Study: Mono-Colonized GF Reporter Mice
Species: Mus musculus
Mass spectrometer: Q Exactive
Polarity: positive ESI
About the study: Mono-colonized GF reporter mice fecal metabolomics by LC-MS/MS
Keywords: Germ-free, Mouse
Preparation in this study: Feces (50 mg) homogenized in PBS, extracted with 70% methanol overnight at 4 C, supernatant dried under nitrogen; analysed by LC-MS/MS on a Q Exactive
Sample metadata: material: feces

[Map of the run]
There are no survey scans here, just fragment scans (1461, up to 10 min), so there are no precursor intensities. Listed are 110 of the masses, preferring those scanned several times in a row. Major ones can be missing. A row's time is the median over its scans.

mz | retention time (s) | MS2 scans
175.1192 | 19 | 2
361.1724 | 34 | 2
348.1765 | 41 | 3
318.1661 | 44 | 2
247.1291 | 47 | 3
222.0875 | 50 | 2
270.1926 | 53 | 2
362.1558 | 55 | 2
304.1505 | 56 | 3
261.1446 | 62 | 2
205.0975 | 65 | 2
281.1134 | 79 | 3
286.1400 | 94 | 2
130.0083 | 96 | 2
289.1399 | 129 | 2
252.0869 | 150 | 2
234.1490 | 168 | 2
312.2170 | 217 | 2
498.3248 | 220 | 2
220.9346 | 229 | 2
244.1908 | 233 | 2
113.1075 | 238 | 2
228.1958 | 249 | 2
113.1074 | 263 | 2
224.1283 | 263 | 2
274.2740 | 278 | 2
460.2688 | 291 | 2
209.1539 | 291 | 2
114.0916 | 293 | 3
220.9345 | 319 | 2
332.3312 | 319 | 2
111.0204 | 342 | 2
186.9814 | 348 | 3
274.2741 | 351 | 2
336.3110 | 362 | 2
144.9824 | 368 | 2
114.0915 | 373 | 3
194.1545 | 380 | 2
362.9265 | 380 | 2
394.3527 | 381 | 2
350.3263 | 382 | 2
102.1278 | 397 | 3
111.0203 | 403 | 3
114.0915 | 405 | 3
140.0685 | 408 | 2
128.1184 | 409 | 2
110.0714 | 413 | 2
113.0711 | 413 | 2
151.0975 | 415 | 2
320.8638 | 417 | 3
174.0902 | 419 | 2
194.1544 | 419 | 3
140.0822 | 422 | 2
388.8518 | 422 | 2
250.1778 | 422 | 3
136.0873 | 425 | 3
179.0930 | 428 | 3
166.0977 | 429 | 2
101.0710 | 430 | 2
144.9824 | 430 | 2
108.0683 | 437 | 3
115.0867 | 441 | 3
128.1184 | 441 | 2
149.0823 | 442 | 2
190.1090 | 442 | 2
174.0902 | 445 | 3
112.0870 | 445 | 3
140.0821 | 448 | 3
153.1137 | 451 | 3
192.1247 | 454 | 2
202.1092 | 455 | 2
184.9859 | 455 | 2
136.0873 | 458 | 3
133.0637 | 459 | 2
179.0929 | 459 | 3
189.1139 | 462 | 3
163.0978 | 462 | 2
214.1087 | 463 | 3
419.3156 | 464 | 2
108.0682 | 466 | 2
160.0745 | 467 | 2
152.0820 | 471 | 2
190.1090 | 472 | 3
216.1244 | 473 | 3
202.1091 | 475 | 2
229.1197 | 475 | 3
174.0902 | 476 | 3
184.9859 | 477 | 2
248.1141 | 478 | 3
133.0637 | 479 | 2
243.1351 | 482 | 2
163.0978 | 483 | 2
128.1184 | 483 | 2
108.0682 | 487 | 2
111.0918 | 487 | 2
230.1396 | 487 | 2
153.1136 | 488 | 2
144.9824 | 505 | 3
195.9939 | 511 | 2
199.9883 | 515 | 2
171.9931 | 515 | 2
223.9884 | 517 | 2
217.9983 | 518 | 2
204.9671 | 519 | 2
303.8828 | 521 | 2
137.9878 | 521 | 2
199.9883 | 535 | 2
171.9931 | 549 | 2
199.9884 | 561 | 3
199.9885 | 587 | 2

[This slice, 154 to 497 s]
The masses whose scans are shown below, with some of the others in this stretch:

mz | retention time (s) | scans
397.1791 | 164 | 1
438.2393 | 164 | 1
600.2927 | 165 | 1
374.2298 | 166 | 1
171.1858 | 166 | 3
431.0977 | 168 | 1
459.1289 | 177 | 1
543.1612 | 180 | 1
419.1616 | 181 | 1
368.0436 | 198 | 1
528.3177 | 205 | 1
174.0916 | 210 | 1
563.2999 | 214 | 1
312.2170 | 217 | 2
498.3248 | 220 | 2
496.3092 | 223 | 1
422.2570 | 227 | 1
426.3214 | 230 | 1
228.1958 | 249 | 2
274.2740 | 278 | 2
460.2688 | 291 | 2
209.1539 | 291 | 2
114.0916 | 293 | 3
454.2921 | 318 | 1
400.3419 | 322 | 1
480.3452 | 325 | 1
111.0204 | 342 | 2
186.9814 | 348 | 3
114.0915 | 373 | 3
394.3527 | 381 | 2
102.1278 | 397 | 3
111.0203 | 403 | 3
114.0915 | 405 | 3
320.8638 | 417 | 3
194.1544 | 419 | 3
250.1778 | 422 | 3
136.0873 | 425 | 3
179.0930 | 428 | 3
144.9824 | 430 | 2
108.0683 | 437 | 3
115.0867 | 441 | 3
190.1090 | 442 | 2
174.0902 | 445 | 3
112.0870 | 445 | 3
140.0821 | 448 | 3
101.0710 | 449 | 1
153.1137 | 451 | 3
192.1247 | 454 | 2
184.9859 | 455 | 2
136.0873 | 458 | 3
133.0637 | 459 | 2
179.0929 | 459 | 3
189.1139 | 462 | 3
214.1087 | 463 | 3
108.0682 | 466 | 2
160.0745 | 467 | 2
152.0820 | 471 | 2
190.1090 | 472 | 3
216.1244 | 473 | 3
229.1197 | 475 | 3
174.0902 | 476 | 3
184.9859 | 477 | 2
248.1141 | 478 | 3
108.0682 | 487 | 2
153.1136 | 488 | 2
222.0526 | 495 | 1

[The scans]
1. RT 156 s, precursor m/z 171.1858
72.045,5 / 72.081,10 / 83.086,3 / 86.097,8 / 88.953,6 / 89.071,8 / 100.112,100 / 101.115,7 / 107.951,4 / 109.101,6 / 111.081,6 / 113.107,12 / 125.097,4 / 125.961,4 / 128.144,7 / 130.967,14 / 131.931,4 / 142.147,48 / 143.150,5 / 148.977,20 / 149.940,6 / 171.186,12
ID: Likely formula C10H22N2 ([M+H]+, ion C10H23N2+). (p = 0.88).
Structure candidates for C10H22N2 [M+H]+, most likely first:
  N,N,N',N'-tetraethylethene-1,2-diamine, CCN(C=CN(CC)CC)CC (0.17)
  something else (0.83)
Annotated peaks:
  72.081 = C4H10N+ (C6H13N lost)
  86.097 = C5H12N+ (C5H11N lost)
  100.112 = C6H14N+ (C4H9N lost)
  113.107 = C6H13N2+ (C4H10 lost)
  128.144 = C8H18N+ (C2H5N lost)
  171.186 = C10H23N2+ precursor

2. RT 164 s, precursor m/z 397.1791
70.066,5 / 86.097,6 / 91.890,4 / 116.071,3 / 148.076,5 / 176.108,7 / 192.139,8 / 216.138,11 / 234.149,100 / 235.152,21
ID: Tentative composition C19H29N2O5S+. (p = 0.81). Likely class: Carboxylic acids and derivatives.
Annotated peaks:
  70.066 = C4H8N+
  86.097 = C5H12N+
  148.076 = C9H10NO+
  176.108 = C11H14NO+
  192.139 = C12H18NO+
  216.138 = C14H18NO+
  234.149 = C14H20NO2+

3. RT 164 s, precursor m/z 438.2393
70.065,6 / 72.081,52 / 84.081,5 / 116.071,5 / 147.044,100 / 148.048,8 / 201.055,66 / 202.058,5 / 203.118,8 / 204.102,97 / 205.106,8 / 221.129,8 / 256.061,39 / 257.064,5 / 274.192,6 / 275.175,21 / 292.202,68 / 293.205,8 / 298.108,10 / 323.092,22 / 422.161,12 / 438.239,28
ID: Likely Dicoumaroyl Spermidine, O=C(C=Cc1ccc(O)cc1)NCCCCNCCCNC(=O)C=Cc1ccc(O)cc1 or a close isomer (C25H31N3O4, [M+H]+). (p = 0.80).
Structure candidates for C25H31N3O4 [M+H]+, most likely first:
  Dicoumaroyl Spermidine, O=C(C=Cc1ccc(O)cc1)NCCCCNCCCNC(=O)C=Cc1ccc(O)cc1 (0.41)
  O=C1CC(c2ccc(O)cc2)NCCCN(C(=O)C=Cc2ccc(O)cc2)CCCCN1 (0.10)
  something else (0.49)
Annotated peaks:
  70.065 = C4H8N+
  72.081 = C4H10N+
  84.081 = C5H10N+
  116.071 = C5H10NO2+
  147.044 = C9H7O2+
  201.055 = C12H9O3+
  203.118 = C12H15N2O+
  204.102 = C12H14NO2+
  221.129 = C12H17N2O2+
  256.061 = C14H10NO4+
  274.192 = C16H24N3O+
  275.175 = C16H23N2O2+
  292.202 = C16H26N3O2+
  298.108 = C17H16NO4+
  438.239 = C25H32N3O4+ precursor

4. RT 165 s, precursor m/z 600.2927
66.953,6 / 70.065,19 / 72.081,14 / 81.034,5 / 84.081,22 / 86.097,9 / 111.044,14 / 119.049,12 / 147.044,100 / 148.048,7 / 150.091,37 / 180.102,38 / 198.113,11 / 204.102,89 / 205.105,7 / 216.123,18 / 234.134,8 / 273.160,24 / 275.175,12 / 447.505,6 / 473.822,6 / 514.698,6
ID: Likely formula C31H41N3O9 ([M+H]+, ion C31H42N3O9+). (p = 0.86).
Annotated peaks:
  70.065 = C4H8N+
  72.081 = C4H10N+
  81.034 = C5H5O+
  84.081 = C5H10N+
  86.097 = C5H12N+
  111.044 = C6H7O2+
  119.049 = C8H7O+
  147.044 = C9H7O2+
  150.091 = C9H12NO+
  180.102 = C10H14NO2+
  198.113 = C10H16NO3+
  204.102 = C12H14NO2+
  216.123 = C10H18NO4+
  234.134 = C10H20NO5+
  273.160 = C16H21N2O2+
  275.175 = C16H23N2O2+

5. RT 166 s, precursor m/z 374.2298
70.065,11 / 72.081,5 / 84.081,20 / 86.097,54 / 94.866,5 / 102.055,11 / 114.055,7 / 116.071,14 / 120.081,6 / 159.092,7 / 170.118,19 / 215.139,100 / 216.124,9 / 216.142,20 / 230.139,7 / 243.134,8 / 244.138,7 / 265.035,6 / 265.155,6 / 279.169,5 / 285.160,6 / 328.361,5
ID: Likely formula C17H31N3O6 ([M+H]+, ion C17H32N3O6+). (p = 0.89).
Annotated peaks:
  70.065 = C4H8N+
  72.081 = C4H10N+
  84.081 = C5H10N+
  86.097 = C5H12N+
  102.055 = C4H8NO2+
  114.055 = C5H8NO2+
  116.071 = C5H10NO2+
  120.081 = C8H10N+
  159.092 = C10H11N2+
  170.118 = C9H16NO2+
  215.139 = C10H19N2O3+
  216.124 = C10H18NO4+
  230.139 = C11H20NO4+
  243.134 = C11H19N2O4+
  265.155 = C14H21N2O3+
  285.160 = C17H21N2O2+

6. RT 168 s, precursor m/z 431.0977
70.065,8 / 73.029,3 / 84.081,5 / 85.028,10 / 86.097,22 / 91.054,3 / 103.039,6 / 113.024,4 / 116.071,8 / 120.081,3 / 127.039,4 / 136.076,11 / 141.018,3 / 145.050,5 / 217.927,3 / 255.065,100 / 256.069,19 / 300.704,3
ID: Precursor loses C6H8O6 to 255.065. Fragments with one fitting formula: 136.076 C8H10NO+, 116.071 C5H10NO2+, 103.039 C4H7O3+, 86.097 C5H12N+, 85.028 C4H5O2+, 70.065 C4H8N+. Possible markers: 86.097 (leucine or isoleucine immonium). No formula scored well. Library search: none.

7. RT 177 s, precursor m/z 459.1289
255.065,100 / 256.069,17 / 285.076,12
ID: Tentative composition C23H23O10+. (p = 0.78).
Annotated peaks:
  255.065 = C15H11O4+
  285.076 = C16H13O5+

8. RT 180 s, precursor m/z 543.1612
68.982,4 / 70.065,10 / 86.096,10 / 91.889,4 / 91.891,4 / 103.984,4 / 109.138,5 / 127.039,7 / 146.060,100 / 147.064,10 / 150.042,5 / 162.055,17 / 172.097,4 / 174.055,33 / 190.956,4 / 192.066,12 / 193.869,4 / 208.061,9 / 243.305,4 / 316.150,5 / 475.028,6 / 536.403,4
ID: Fragments with one fitting formula: 127.039 C6H7O3+, 86.096 C5H12N+, 70.065 C4H8N+. No formula scored well. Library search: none.

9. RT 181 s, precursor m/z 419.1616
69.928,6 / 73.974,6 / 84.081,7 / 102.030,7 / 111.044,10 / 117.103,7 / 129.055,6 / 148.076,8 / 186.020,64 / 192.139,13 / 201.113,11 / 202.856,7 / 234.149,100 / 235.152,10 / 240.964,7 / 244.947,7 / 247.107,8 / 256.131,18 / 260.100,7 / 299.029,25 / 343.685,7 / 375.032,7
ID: Tentative composition C19H28N2NaO5S+. (p = 0.66).
Annotated peaks:
  84.081 = C5H10N+
  111.044 = C6H7O2+
  117.103 = C5H13N2O+
  129.055 = C6H9O3+
  148.076 = C9H10NO+
  186.020 = C5H9NNaO3S+
  192.139 = C12H18NO+
  201.113 = C10H17O4+
  234.149 = C14H20NO2+
  256.131 = C14H19NNaO2+

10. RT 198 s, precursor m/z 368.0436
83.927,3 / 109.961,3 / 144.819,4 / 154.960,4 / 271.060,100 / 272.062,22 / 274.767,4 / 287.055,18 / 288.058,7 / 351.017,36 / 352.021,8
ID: Likely formula C15H10O8S ([M+NH4]+, ion C15H14NO8S+). (p = 0.87).
Annotated peaks:
  271.060 = C15H11O5+ (H3NO3S lost)
  287.055 = C15H11O6+ (H3NO2S lost)
  351.017 = C15H11O8S+ (NH3 lost)

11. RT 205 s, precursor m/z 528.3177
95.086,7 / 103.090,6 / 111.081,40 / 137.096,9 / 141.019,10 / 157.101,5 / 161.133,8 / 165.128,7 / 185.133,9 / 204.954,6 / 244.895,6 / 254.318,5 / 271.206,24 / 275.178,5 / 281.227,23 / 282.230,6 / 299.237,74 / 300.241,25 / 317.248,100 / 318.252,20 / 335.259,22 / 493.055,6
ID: Fragments with one fitting formula: 165.128 C11H17O+, 161.133 C12H17+, 157.101 C12H13+, 141.019 C6H5O4+, 137.096 C9H13O+, 111.081 C7H11O+, 95.086 C7H11+. No formula scored well. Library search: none.

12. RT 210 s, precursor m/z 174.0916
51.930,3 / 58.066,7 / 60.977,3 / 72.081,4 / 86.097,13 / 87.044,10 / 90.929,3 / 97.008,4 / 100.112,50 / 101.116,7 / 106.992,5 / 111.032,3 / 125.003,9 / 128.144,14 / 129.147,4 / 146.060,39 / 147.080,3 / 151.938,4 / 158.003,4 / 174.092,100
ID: Precursor loses C2H4 to 146.060. Fragments with one fitting formula: 100.112 C6H14N+. No formula scored well. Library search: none.

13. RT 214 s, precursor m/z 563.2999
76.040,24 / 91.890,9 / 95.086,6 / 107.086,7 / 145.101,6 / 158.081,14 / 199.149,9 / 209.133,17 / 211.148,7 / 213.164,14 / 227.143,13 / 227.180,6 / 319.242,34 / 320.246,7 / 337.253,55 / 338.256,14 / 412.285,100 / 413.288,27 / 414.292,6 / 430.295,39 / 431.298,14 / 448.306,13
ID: Ion formula C26H47N2O9S+; adduct and structure open. (p = 0.92).
Annotated peaks:
  76.040 = C2H6NO2+
  95.086 = C7H11+
  107.086 = C8H11+
  145.101 = C11H13+
  158.081 = C7H12NO3+
  199.149 = C15H19+
  211.148 = C16H19+
  213.164 = C16H21+
  227.143 = C16H19O+
  227.180 = C17H23+

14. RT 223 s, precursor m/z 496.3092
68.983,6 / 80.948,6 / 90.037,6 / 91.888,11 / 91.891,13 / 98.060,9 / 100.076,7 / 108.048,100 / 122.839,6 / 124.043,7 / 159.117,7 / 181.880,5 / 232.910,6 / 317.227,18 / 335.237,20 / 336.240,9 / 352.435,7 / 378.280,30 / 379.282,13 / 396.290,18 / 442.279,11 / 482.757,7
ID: Likely formula C27H45NO5S ([M+H]+, ion C27H46NO5S+). (p = 0.88). Likely class: Steroids and steroid derivatives.
Structure candidates for C27H45NO5S [M+H]+, most likely first:
  CC(CCC(=O)NCCS(C)=O)C1CCC2C3C(=O)CC4CC(O)CCC4(C)C3CC(O)C12C (0.40)
  something else (0.60)
Annotated peaks:
  90.037 = C3H8NS+
  98.060 = C5H8NO+
  100.076 = C5H10NO+
  108.048 = C3H10NOS+
  124.043 = C3H10NO2S+
  159.117 = C12H15+
  317.227 = C24H29+
  335.237 = C24H31O+
  378.280 = C26H36NO+
  396.290 = C26H38NO2+
  442.279 = C27H40NO2S+ (3 H2O lost)

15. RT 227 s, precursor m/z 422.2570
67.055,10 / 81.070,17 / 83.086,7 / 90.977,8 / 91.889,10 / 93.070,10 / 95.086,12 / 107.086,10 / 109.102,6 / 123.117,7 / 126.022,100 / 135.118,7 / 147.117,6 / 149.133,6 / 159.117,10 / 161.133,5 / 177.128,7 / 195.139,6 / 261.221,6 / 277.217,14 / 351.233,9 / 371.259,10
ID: Tentatively the lipid FA 18:1;O2 amide of taurine (C20H39NO6S, [M+H]+). (p = 0.71).
Annotated peaks:
  67.055 = C5H7+
  81.070 = C6H9+
  83.086 = C6H11+
  93.070 = C7H9+
  95.086 = C7H11+
  107.086 = C8H11+
  109.102 = C8H13+
  123.117 = C9H15+
  126.022 = C2H8NO3S+
  135.118 = C10H15+
  147.117 = C11H15+
  149.133 = C11H17+
  159.117 = C12H15+
  161.133 = C12H17+
  177.128 = C12H17O+
  195.139 = C12H19O2+
  261.221 = C18H29O+
  277.217 = C18H29O2+

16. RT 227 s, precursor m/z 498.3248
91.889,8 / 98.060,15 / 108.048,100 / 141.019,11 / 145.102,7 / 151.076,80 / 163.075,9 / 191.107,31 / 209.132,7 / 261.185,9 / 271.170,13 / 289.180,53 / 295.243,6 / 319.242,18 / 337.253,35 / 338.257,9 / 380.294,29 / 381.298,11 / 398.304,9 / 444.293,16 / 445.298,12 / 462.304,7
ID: Tentatively CC(CCC(=O)NCCS(C)=O)C1CCC2C3C(O)CC4CC(O)CCC4(C)C3CC(O)C12C (C27H47NO5S, [M+H]+). (p = 0.68). Likely class: Steroids and steroid derivatives.
Structure candidates for C27H47NO5S [M+H]+, most likely first:
  CC(CCC(=O)NCCS(C)=O)C1CCC2C3C(O)CC4CC(O)CCC4(C)C3CC(O)C12C (0.68)
  something else (0.32)
Annotated peaks:
  98.060 = C5H8NO+
  108.048 = C3H10NOS+
  141.019 = C6H5O4+
  145.102 = C11H13+
  151.076 = C9H11O2+
  163.075 = C10H11O2+
  191.107 = C12H15O2+
  209.132 = C16H17+
  261.185 = C17H25O2+
  271.170 = C18H23O2+
  289.180 = C18H25O3+
  319.242 = C24H31+
  337.253 = C24H33O+
  380.294 = C26H38NO+
  444.293 = C27H42NO2S+ (3 H2O lost)
  445.298 = C24H45O5S+ (C3H3N lost)
  462.304 = C27H44NO3S+ (2 H2O lost)

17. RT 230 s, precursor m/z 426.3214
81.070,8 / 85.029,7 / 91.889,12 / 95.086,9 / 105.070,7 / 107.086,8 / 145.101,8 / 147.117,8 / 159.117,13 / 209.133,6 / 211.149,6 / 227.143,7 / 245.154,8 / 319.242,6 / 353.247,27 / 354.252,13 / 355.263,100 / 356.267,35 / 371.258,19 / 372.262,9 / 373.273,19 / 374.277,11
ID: Likely cholic acid, CC(CCC(=O)O)C1CCC2C3C(O)CC4CC(O)CCC4(C)C3CC(O)C12C or a close isomer (C24H40O5, [M+NH4]+). (p = 0.88).
Structure candidates for C24H40O5 [M+NH4]+, most likely first:
  cholic acid, CC(CCC(=O)O)C1CCC2C3C(O)CC4CC(O)CCC4(C)C3CC(O)C12C (0.36)
  Muricholic acid, CC(CCC(=O)O)C1CCC2C3C(O)C(O)C4CC(O)CCC4(C)C3CCC12C (0.17)
  1,3,12-Trihydroxycholan-24-oic acid, CC(CCC(=O)O)C1CCC2C3CCC4CC(O)CC(O)C4(C)C3CC(O)C12C (0.03)
  CC(CCC(=O)O)C1CC2C3C(O)CC4CC(O)CCC4(C)C3CC(O)C2(C)C1 (0.03)
  something else (0.41)
Annotated peaks:
  81.070 = C6H9+
  85.029 = C4H5O2+
  95.086 = C7H11+
  105.070 = C8H9+
  107.086 = C8H11+
  145.101 = C11H13+
  147.117 = C11H15+
  159.117 = C12H15+
  209.133 = C16H17+
  211.149 = C16H19+
  227.143 = C16H19O+
  355.263 = C24H35O2+
  373.273 = C24H37O3+ (2 H2O + NH3 lost)

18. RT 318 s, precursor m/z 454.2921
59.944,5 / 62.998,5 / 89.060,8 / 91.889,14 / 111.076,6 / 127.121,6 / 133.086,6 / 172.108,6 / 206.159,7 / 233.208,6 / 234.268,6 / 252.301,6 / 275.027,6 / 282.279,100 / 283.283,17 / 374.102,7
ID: Likely the lipid LPE 16:0 (C21H44NO7P, [M+H]+). This scan alone may not settle the call. (p = 0.75).
Annotated peaks:
  89.060 = C4H9O2+
  133.086 = C6H13O3+
  282.279 = C18H36NO+

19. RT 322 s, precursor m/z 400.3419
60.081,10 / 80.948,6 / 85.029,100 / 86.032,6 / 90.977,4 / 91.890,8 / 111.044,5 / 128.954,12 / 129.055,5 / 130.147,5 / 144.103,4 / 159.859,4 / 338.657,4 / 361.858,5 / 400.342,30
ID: Ion formula C23H46NO4+; adduct and structure open. This scan alone may not settle the call. (p = 0.98).
Annotated peaks:
  60.081 = C3H10N+
  85.029 = C4H5O2+
  111.044 = C6H7O2+
  129.055 = C6H9O3+
  144.103 = C7H14NO2+
  400.342 = C23H46NO4+ precursor

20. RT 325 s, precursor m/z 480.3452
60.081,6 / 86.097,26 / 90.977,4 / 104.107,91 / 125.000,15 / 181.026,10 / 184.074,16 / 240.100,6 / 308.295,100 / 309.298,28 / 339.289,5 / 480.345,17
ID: Likely formula C24H50NO6P ([M+H]+, ion C24H51NO6P+). (p = 0.89). Likely class: Glycerophospholipids.
Annotated peaks:
  60.081 = C3H10N+
  86.097 = C5H12N+
  104.107 = C5H14NO+
  125.000 = C2H6O4P+
  181.026 = C5H10O5P+
  184.074 = C5H15NO4P+
  240.100 = C8H19NO5P+
  308.295 = C20H38NO+
  339.289 = C21H39O3+
  480.345 = C24H51NO6P+ precursor

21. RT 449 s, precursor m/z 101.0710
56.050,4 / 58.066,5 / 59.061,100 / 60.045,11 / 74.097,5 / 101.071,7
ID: Ion formula C4H9N2O+; adduct and structure open. (p = 1.00).
Annotated peaks:
  58.066 = C3H8N+ (HNCO lost)
  59.061 = C2H7N2+ (C2H2O lost)
  60.045 = C2H6NO+ (C2H3N lost)
  101.071 = C4H9N2O+ precursor

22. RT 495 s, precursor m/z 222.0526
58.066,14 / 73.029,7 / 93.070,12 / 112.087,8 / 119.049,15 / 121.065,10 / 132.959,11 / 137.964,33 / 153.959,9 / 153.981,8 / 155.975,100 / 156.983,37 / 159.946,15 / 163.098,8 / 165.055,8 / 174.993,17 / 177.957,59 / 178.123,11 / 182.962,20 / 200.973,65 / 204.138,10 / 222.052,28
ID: Fragments with one fitting formula: 112.087 C5H10N3+, 73.029 C3H5O2+, 58.066 C3H8N+. No formula scored well. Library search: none.

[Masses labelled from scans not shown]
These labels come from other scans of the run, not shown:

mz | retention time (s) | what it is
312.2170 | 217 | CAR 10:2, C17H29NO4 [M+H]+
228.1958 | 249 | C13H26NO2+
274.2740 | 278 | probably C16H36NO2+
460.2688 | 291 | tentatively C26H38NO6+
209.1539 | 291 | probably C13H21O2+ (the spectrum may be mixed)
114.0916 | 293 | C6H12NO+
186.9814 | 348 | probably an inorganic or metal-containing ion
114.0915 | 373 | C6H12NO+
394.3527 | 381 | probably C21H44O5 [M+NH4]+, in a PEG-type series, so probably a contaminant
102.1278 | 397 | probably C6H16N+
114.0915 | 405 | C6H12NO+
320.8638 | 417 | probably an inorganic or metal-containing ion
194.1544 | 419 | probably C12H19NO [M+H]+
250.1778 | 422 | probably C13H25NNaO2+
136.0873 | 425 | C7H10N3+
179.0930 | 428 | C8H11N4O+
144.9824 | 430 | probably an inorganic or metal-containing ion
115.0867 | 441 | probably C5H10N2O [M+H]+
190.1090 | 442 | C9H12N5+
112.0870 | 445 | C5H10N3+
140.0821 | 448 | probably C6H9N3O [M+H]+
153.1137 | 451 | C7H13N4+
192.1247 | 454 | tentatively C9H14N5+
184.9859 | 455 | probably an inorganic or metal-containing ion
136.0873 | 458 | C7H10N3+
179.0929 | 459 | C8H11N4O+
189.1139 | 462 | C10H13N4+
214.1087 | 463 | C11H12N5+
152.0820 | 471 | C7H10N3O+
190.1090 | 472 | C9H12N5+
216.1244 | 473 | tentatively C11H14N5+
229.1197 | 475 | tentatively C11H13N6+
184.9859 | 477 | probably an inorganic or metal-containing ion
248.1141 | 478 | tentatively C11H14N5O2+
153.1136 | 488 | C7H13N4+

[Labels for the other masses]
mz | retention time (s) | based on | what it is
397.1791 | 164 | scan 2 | tentatively C19H29N2O5S+
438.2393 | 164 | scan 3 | likely Dicoumaroyl Spermidine or an isomer, C25H31N3O4 [M+H]+
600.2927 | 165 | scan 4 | probably C31H41N3O9 [M+H]+
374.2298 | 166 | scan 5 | probably C17H31N3O6 [M+H]+
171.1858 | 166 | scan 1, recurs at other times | probably C10H22N2 [M+H]+ (perhaps background, or a peak's tail)
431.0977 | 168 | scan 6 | unknown
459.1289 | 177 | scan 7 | tentatively C23H23O10+
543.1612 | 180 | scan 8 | unknown
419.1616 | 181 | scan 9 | tentatively C19H28N2NaO5S+
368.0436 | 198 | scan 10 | probably C15H10O8S [M+NH4]+
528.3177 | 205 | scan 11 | unknown
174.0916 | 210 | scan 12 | unknown
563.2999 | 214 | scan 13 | C26H47N2O9S+
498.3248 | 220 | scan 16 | tentatively CC(CCC(=O)NCCS(C)=O)C1CCC2C3C(O)CC4CC(O)CCC4(C)C3CC(O)C12C, C27H47NO5S [M+H]+
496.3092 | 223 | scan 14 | probably C27H45NO5S [M+H]+
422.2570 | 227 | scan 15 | tentatively FA 18:1;O2 amide of taurine, C20H39NO6S [M+H]+
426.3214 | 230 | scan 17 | likely cholic acid or an isomer, C24H40O5 [M+NH4]+
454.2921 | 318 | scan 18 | likely LPE 16:0, C21H44NO7P [M+H]+
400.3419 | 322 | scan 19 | probably C23H46NO4+
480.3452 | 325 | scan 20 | probably C24H50NO6P [M+H]+
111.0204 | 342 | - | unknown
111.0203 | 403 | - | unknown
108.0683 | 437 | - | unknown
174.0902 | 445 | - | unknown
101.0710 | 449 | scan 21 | C4H9N2O+
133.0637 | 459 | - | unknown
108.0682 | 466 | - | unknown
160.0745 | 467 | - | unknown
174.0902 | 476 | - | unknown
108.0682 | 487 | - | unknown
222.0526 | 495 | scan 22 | unknown